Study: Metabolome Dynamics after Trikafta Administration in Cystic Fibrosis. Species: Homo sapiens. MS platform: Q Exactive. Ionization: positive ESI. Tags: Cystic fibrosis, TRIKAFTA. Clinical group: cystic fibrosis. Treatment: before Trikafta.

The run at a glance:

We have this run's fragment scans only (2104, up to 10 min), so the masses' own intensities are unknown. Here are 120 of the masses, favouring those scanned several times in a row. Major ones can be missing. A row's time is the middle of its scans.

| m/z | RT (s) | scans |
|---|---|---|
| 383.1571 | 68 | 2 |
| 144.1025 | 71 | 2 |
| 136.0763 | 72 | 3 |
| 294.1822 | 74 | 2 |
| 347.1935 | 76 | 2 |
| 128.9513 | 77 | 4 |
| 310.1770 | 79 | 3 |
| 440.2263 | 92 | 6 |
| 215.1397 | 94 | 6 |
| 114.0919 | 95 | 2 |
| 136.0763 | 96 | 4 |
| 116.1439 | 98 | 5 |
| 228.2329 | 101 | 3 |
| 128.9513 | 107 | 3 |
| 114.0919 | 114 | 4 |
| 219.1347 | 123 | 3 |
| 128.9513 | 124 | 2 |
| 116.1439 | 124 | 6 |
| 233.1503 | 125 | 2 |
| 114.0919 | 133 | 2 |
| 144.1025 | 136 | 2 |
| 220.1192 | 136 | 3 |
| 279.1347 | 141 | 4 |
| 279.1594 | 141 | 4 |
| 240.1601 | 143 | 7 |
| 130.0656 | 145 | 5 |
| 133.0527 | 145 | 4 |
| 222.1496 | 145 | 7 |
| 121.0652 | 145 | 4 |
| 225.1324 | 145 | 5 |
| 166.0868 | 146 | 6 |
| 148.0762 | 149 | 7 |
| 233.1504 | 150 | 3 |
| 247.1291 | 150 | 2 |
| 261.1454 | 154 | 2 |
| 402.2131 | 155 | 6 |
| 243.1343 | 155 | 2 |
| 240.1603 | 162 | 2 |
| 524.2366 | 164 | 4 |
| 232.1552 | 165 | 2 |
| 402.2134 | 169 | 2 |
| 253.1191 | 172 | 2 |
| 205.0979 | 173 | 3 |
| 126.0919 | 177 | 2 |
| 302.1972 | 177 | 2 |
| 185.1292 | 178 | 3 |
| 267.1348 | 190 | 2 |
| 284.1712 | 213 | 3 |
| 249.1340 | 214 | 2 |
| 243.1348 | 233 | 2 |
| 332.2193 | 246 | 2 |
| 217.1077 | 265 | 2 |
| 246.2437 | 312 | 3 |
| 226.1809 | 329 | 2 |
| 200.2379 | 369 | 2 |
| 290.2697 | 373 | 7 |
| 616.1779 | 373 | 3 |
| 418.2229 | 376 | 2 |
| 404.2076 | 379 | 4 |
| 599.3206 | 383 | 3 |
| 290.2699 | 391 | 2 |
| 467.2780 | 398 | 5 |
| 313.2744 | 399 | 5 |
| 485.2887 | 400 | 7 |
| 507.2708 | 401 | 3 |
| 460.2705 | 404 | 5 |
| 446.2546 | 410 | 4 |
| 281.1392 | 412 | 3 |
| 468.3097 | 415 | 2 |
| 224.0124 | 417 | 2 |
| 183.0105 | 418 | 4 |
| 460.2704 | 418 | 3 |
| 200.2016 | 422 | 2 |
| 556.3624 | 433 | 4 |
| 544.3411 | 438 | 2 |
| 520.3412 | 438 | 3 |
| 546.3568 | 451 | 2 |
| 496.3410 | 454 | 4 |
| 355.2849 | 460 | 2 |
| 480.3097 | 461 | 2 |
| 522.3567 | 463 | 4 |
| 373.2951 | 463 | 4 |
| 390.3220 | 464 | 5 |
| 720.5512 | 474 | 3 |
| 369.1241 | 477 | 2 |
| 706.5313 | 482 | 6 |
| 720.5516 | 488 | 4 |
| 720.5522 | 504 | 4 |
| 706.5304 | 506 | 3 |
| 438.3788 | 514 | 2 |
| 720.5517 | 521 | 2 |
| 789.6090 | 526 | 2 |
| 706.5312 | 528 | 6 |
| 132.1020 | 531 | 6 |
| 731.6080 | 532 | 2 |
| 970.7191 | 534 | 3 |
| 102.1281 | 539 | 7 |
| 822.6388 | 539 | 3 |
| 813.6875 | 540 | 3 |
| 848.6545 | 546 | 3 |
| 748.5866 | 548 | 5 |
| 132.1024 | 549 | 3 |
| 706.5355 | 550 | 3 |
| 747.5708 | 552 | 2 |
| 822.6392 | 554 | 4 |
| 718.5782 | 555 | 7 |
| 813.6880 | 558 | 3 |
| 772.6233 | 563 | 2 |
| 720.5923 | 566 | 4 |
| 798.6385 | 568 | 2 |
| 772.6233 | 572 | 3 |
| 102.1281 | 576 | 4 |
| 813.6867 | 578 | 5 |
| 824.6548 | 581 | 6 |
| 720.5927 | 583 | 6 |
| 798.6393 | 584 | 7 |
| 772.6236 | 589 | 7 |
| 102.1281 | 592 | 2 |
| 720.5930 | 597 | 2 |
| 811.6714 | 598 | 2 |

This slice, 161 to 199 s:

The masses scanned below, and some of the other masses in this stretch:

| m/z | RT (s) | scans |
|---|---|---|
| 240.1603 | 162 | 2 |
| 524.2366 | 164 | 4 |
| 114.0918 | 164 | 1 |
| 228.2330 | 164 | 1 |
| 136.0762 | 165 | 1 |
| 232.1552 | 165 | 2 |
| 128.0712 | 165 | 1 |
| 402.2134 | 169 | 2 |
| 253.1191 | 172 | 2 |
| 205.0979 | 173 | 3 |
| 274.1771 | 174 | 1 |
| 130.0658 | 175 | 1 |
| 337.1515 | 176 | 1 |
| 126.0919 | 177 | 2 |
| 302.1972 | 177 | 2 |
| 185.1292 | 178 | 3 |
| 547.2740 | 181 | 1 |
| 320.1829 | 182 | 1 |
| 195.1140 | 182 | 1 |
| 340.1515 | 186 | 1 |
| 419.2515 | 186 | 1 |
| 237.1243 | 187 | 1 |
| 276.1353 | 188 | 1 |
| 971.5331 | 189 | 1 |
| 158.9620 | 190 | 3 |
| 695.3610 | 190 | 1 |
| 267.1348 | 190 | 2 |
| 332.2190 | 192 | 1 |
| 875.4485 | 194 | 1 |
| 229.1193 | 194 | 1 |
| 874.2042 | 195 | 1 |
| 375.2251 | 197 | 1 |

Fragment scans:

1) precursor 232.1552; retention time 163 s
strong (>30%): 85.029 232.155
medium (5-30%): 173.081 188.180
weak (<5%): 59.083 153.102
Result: Ion formula C11H22NO4+; adduct and structure open. Estimated probability 0.92.
Peaks: 232.155 = C11H22NO4+ (precursor); 173.081 = C8H13O4+; 85.029 = C4H5O2+

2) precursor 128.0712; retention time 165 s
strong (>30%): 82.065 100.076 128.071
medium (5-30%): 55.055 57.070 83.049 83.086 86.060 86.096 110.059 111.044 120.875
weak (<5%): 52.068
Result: Ion formula C6H10NO2+; adduct and structure open. Estimated probability 0.98.
Peaks: 128.071 = C6H10NO2+ (precursor); 111.044 = C6H7O2+; 100.076 = C5H10NO+; 86.060 = C4H8NO+; 83.049 = C5H7O+; 82.065 = C5H8N+; 57.070 = C4H9+; 55.055 = C4H7+

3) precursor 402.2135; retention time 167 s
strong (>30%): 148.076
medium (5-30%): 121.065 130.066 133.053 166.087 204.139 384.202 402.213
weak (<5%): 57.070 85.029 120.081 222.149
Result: Ion formula C19H32NO8+; adduct and structure open. Estimated probability 1.00. Class: Organooxygen compounds.
Peaks: 402.213 = C19H32NO8+ (precursor); 384.202 = C19H30NO7+; 204.139 = C13H18NO+; 166.087 = C9H12NO2+; 148.076 = C9H10NO+; 130.066 = C9H8N+; 121.065 = C8H9O+; 120.081 = C8H10N+

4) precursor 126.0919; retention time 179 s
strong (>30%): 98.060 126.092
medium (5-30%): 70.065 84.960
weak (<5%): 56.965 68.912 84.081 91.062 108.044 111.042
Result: Ion formula probably C7H12NO+. May be an in-source fragment. Estimated probability 0.90.
Peaks: 126.092 = C7H12NO+ (precursor); 98.060 = C5H8NO+; 84.081 = C5H10N+; 70.065 = C4H8N+

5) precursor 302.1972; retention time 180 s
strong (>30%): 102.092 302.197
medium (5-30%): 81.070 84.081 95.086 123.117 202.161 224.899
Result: Tentatively CC1(C)CC(OC(=O)CCC(=O)O)CC(C)(C)N1CCO (C15H27NO5, [M+H]+). Estimated probability 0.64.
Peaks: 302.197 = C15H28NO5+ (precursor); 202.161 = C14H20N+; 123.117 = C9H15+; 102.092 = C5H12NO+; 95.086 = C7H11+; 84.081 = C5H10N+; 81.070 = C6H9+
Structure candidates for C15H27NO5 [M+H]+, most likely first: CC1(C)CC(OC(=O)CCC(=O)O)CC(C)(C)N1CCO 0.64; CC1(C)CC(O)CC(C)(C)N1CCOC(=O)CCC(=O)O 0.05; CCON1C(C)(C)CC(OC(=O)CCC(=O)O)CC1(C)C 0.04; CC(O)N1C(C)(C)CC(OC(=O)CCC(=O)O)CC1(C)C 0.03; other 0.24

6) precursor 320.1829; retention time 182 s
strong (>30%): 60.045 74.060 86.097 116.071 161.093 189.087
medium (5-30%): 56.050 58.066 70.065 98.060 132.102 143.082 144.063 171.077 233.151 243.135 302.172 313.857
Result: C13H26N3O6+; most likely C13H25N3O6 as [M+H]+. No structure assigned. Estimated probability 0.97. Class: Carboxylic acids and derivatives.
Peaks: 302.172 = C13H24N3O5+; 243.135 = C11H19N2O4+; 233.151 = C10H21N2O4+; 189.087 = C7H13N2O4+; 171.077 = C7H11N2O3+; 161.093 = C6H13N2O3+; 143.082 = C6H11N2O2+; 132.102 = C6H14NO2+; 116.071 = C5H10NO2+; 98.060 = C5H8NO+; 86.097 = C5H12N+; 74.060 = C3H8NO+; 70.065 = C4H8N+; 60.045 = C2H6NO+; 58.066 = C3H8N+; 56.050 = C3H6N+
Structure candidates for C13H25N3O6 [M+H]+, most likely first: Ser-Thr-Ile, CCC(C)C(NC(=O)C(NC(=O)C(N)CO)C(C)O)C(=O)O 0.10; Ser-Thr-Leu, CC(C)CC(NC(=O)C(NC(=O)C(N)CO)C(C)O)C(=O)O 0.10; other 0.80

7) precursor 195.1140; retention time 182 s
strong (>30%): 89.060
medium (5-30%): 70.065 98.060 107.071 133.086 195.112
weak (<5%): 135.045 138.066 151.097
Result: Ion formula probably C10H15N2O2+. This scan alone may not settle the call. Estimated probability 0.72.
Peaks: 195.112 = C10H15N2O2+ (precursor); 98.060 = C5H8NO+; 70.065 = C4H8N+
Structure candidates for C10H14N2O2 [M+H]+, most likely first: O=C1C2CCCN2C(=O)C2CCCN12 0.11; other 0.89

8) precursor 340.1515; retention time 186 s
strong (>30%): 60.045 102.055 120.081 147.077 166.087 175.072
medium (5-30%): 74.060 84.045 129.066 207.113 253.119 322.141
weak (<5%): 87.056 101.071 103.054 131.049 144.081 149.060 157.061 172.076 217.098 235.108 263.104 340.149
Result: [M+H]+ of C15H21N3O6; a weak lead is Ser-Ser-Phe, NC(CO)C(=O)NC(CO)C(=O)NC(Cc1ccccc1)C(=O)O or something close to it. Estimated probability 0.62. Class: Polypeptides.
Peaks: 340.149 = C15H22N3O6+ (precursor); 322.141 = C15H20N3O5+; 253.119 = C12H17N2O4+; 207.113 = C11H15N2O2+; 175.072 = C6H11N2O4+; 172.076 = C11H10NO+; 166.087 = C9H12NO2+; 147.077 = C5H11N2O3+; 129.066 = C5H9N2O2+; 120.081 = C8H10N+; 102.055 = C4H8NO2+; 84.045 = C4H6NO+; 74.060 = C3H8NO+; 60.045 = C2H6NO+

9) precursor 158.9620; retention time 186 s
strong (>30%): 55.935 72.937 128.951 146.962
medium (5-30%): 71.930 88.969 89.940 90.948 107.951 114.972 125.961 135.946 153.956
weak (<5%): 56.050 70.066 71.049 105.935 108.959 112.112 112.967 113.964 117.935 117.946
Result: Likely salt cluster ion. Estimated probability 0.80.

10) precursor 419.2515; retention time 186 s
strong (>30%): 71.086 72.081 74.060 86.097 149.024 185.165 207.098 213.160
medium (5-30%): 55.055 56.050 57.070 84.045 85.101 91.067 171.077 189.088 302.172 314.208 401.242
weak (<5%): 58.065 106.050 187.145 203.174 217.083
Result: C18H35N4O7+; most likely C18H34N4O7 as [M+H]+. No structure assigned. Estimated probability 0.96. Class: Polypeptides.
Peaks: 401.242 = C18H33N4O6+; 314.208 = C15H28N3O4+; 302.172 = C13H24N3O5+; 217.083 = C8H13N2O5+; 213.160 = C11H21N2O2+; 207.098 = C7H15N2O5+; 189.088 = C7H13N2O4+; 185.165 = C10H21N2O+; 171.077 = C7H11N2O3+; 149.024 = C8H5O3+; 106.050 = C3H8NO3+; 86.097 = C5H12N+; 85.101 = C6H13+; 84.045 = C4H6NO+; 74.060 = C3H8NO+; 72.081 = C4H10N+; 71.086 = C5H11+; 57.070 = C4H9+; 56.050 = C3H6N+; 55.055 = C4H7+

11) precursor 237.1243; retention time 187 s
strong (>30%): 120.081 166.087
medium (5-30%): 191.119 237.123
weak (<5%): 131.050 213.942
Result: C12H17N2O3+; most likely C12H16N2O3 as [M+H]+. No structure assigned. Estimated probability 1.00. Class: Carboxylic acids and derivatives.
Peaks: 237.123 = C12H17N2O3+ (precursor); 191.119 = C11H15N2O+; 166.087 = C9H12NO2+; 120.081 = C8H10N+
Structure candidates for C12H16N2O3 [M+H]+, most likely first: Ala-phe, CC(N)C(=O)NC(Cc1ccccc1)C(=O)O 0.31; other 0.69

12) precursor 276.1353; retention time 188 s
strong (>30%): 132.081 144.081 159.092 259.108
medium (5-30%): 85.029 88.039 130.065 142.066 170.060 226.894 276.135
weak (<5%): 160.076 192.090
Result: Likely tryptophylalanine, CC(NC(=O)C(N)Cc1c[nH]c2ccccc12)C(=O)O or a close isomer (C14H17N3O3, [M+H]+). Estimated probability 0.74. Class: Carboxylic acids and derivatives.
Peaks: 276.135 = C14H18N3O3+ (precursor); 259.108 = C14H15N2O3+; 170.060 = C11H8NO+; 159.092 = C10H11N2+; 144.081 = C10H10N+; 142.066 = C10H8N+; 132.081 = C9H10N+; 130.065 = C9H8N+; 88.039 = C3H6NO2+; 85.029 = C4H5O2+

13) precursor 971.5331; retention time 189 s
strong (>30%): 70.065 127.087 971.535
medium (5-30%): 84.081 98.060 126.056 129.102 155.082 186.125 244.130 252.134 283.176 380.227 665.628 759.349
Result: Ion formula probably C45H71N12O12+. Estimated probability 0.70. Class: Polypeptides.
Peaks: 971.535 = C45H71N12O12+ (precursor); 252.134 = C12H18N3O3+; 244.130 = C10H18N3O4+; 186.125 = C8H16N3O2+; 155.082 = C7H11N2O2+; 129.102 = C6H13N2O+; 127.087 = C6H11N2O+; 126.056 = C6H8NO2+; 98.060 = C5H8NO+; 84.081 = C5H10N+; 70.065 = C4H8N+
Structure candidates for C45H70N12O12 [M+H]+, most likely first: NCCCCC(NC(=O)CNC(=O)C1CCCN1C(=O)C1CCCN1C(=O)C1CCCN1C(=O)C1CCCN1C(=O)C1CCCN1C(=O)CN)C(=O)N1CCCC1C(=O)NC(CCC(N)=O)C(=O)O (in silico) 0.11; other 0.89

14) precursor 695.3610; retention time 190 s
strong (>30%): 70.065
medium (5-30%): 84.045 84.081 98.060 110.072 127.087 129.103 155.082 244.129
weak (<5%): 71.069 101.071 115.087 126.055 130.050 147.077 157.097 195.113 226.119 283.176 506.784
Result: Fragments with one fitting formula: 84.081 C5H10N+, 84.045 C4H6NO+, 70.065 C4H8N+. Often a marker: 70.065 (proline immonium); isomers are possible.

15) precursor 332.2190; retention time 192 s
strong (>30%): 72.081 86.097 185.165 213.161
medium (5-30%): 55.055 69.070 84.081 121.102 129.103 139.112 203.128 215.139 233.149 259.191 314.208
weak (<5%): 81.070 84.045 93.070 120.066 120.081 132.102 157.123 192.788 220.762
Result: C15H30N3O5+; most likely C15H29N3O5 as [M+H]+. No structure assigned. Estimated probability 0.98.
Peaks: 314.208 = C15H28N3O4+; 259.191 = C14H27O4+; 233.149 = C10H21N2O4+; 215.139 = C10H19N2O3+; 213.161 = C11H21N2O2+; 203.128 = C10H19O4+; 185.165 = C10H21N2O+; 139.112 = C9H15O+; 129.103 = C6H13N2O+; 121.102 = C9H13+; 86.097 = C5H12N+; 84.081 = C5H10N+; 72.081 = C4H10N+; 69.070 = C5H9+; 55.055 = C4H7+
Structure candidates for C15H29N3O5 [M+H]+, most likely first: Leu-Val-Thr, CC(C)CC(N)C(=O)NC(C(=O)NC(C(=O)O)C(C)O)C(C)C 0.12; Ile-Val-Thr, CCC(C)C(N)C(=O)NC(C(=O)NC(C(=O)O)C(C)O)C(C)C 0.08; other 0.80

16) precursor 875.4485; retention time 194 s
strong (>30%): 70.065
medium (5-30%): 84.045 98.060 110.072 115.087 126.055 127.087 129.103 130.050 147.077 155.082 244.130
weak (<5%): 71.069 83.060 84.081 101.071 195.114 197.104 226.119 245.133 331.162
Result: Fragments with one fitting formula: 155.082 C7H11N2O2+, 147.077 C5H11N2O3+, 130.050 C5H8NO3+, 127.087 C6H11N2O+, 115.087 C5H11N2O+, 84.045 C4H6NO+, 70.065 C4H8N+. Often a marker: 70.065 (proline immonium); isomers are possible.

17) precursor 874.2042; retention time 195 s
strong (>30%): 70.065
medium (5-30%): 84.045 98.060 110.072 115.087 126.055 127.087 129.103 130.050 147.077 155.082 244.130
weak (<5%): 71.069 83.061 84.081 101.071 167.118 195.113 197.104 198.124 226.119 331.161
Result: Fragments with one fitting formula: 147.077 C5H11N2O3+, 130.050 C5H8NO3+, 115.087 C5H11N2O+, 84.045 C4H6NO+, 70.065 C4H8N+. Often a marker: 70.065 (proline immonium); isomers are possible.

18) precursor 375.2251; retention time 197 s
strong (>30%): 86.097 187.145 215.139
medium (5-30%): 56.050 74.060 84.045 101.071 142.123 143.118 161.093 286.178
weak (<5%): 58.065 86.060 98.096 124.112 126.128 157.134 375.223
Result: C16H31N4O6+; most likely C16H30N4O6 as [M+H]+. No structure assigned. Estimated probability 0.94.
Peaks: 375.223 = C16H31N4O6+ (precursor); 286.178 = C13H24N3O4+; 215.139 = C10H19N2O3+; 187.145 = C9H19N2O2+; 161.093 = C6H13N2O3+; 143.118 = C7H15N2O+; 142.123 = C8H16NO+; 101.071 = C4H9N2O+; 86.097 = C5H12N+; 84.045 = C4H6NO+; 74.060 = C3H8NO+; 56.050 = C3H6N+
Structure candidates for C16H30N4O6 [M+H]+, most likely first: CC(C)CC(NC(=O)C(N)C(C)O)C(=O)NC(C)C(=O)NC(C)C(=O)O (in silico) 0.12; CCC(C)C(NC(=O)C(N)C(C)O)C(=O)NC(C)C(=O)NC(C)C(=O)O (in silico) 0.03; other 0.85

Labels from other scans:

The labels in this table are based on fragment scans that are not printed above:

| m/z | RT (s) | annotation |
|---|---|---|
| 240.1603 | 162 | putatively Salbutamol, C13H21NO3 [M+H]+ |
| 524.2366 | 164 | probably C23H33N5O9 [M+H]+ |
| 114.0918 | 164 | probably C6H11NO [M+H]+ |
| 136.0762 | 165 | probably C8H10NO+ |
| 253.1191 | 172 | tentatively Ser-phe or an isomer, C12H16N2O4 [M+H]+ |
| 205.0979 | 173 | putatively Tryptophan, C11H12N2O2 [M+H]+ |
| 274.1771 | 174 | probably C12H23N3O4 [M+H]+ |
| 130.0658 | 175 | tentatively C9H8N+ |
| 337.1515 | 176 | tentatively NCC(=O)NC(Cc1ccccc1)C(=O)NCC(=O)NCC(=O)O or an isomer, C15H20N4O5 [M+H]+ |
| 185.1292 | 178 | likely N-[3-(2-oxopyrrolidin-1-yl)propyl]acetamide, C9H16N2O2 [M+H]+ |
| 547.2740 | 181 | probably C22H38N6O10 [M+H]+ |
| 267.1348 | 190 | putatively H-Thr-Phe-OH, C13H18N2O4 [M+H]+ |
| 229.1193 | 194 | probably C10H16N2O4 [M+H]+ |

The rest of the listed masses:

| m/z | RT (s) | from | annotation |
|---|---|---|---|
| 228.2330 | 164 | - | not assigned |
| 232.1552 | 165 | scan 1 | C11H22NO4+ |
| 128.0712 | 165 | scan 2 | C6H10NO2+ |
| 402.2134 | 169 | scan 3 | C19H32NO8+ |
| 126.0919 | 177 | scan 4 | tentatively C7H12NO+ |
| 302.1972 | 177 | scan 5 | tentatively CC1(C)CC(OC(=O)CCC(=O)O)CC(C)(C)N1CCO, C15H27NO5 [M+H]+, usually a lab contaminant |
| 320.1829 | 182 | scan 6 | probably C13H25N3O6 [M+H]+ |
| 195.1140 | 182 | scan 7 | tentatively C10H15N2O2+ |
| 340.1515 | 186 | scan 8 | tentatively Ser-Ser-Phe or an isomer, C15H21N3O6 [M+H]+ |
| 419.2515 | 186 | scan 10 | probably C18H34N4O7 [M+H]+ |
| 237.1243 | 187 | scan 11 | probably C12H16N2O3 [M+H]+ |
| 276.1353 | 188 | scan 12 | likely tryptophylalanine or an isomer, C14H17N3O3 [M+H]+ |
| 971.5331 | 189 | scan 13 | tentatively C45H71N12O12+ |
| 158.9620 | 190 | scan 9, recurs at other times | probably a salt cluster ion (perhaps background, or a peak's tail) |
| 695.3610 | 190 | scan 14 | not assigned |
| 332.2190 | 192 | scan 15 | probably C15H29N3O5 [M+H]+ |
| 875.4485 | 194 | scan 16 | not assigned |
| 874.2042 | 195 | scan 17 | not assigned |
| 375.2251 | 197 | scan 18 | probably C16H30N4O6 [M+H]+ |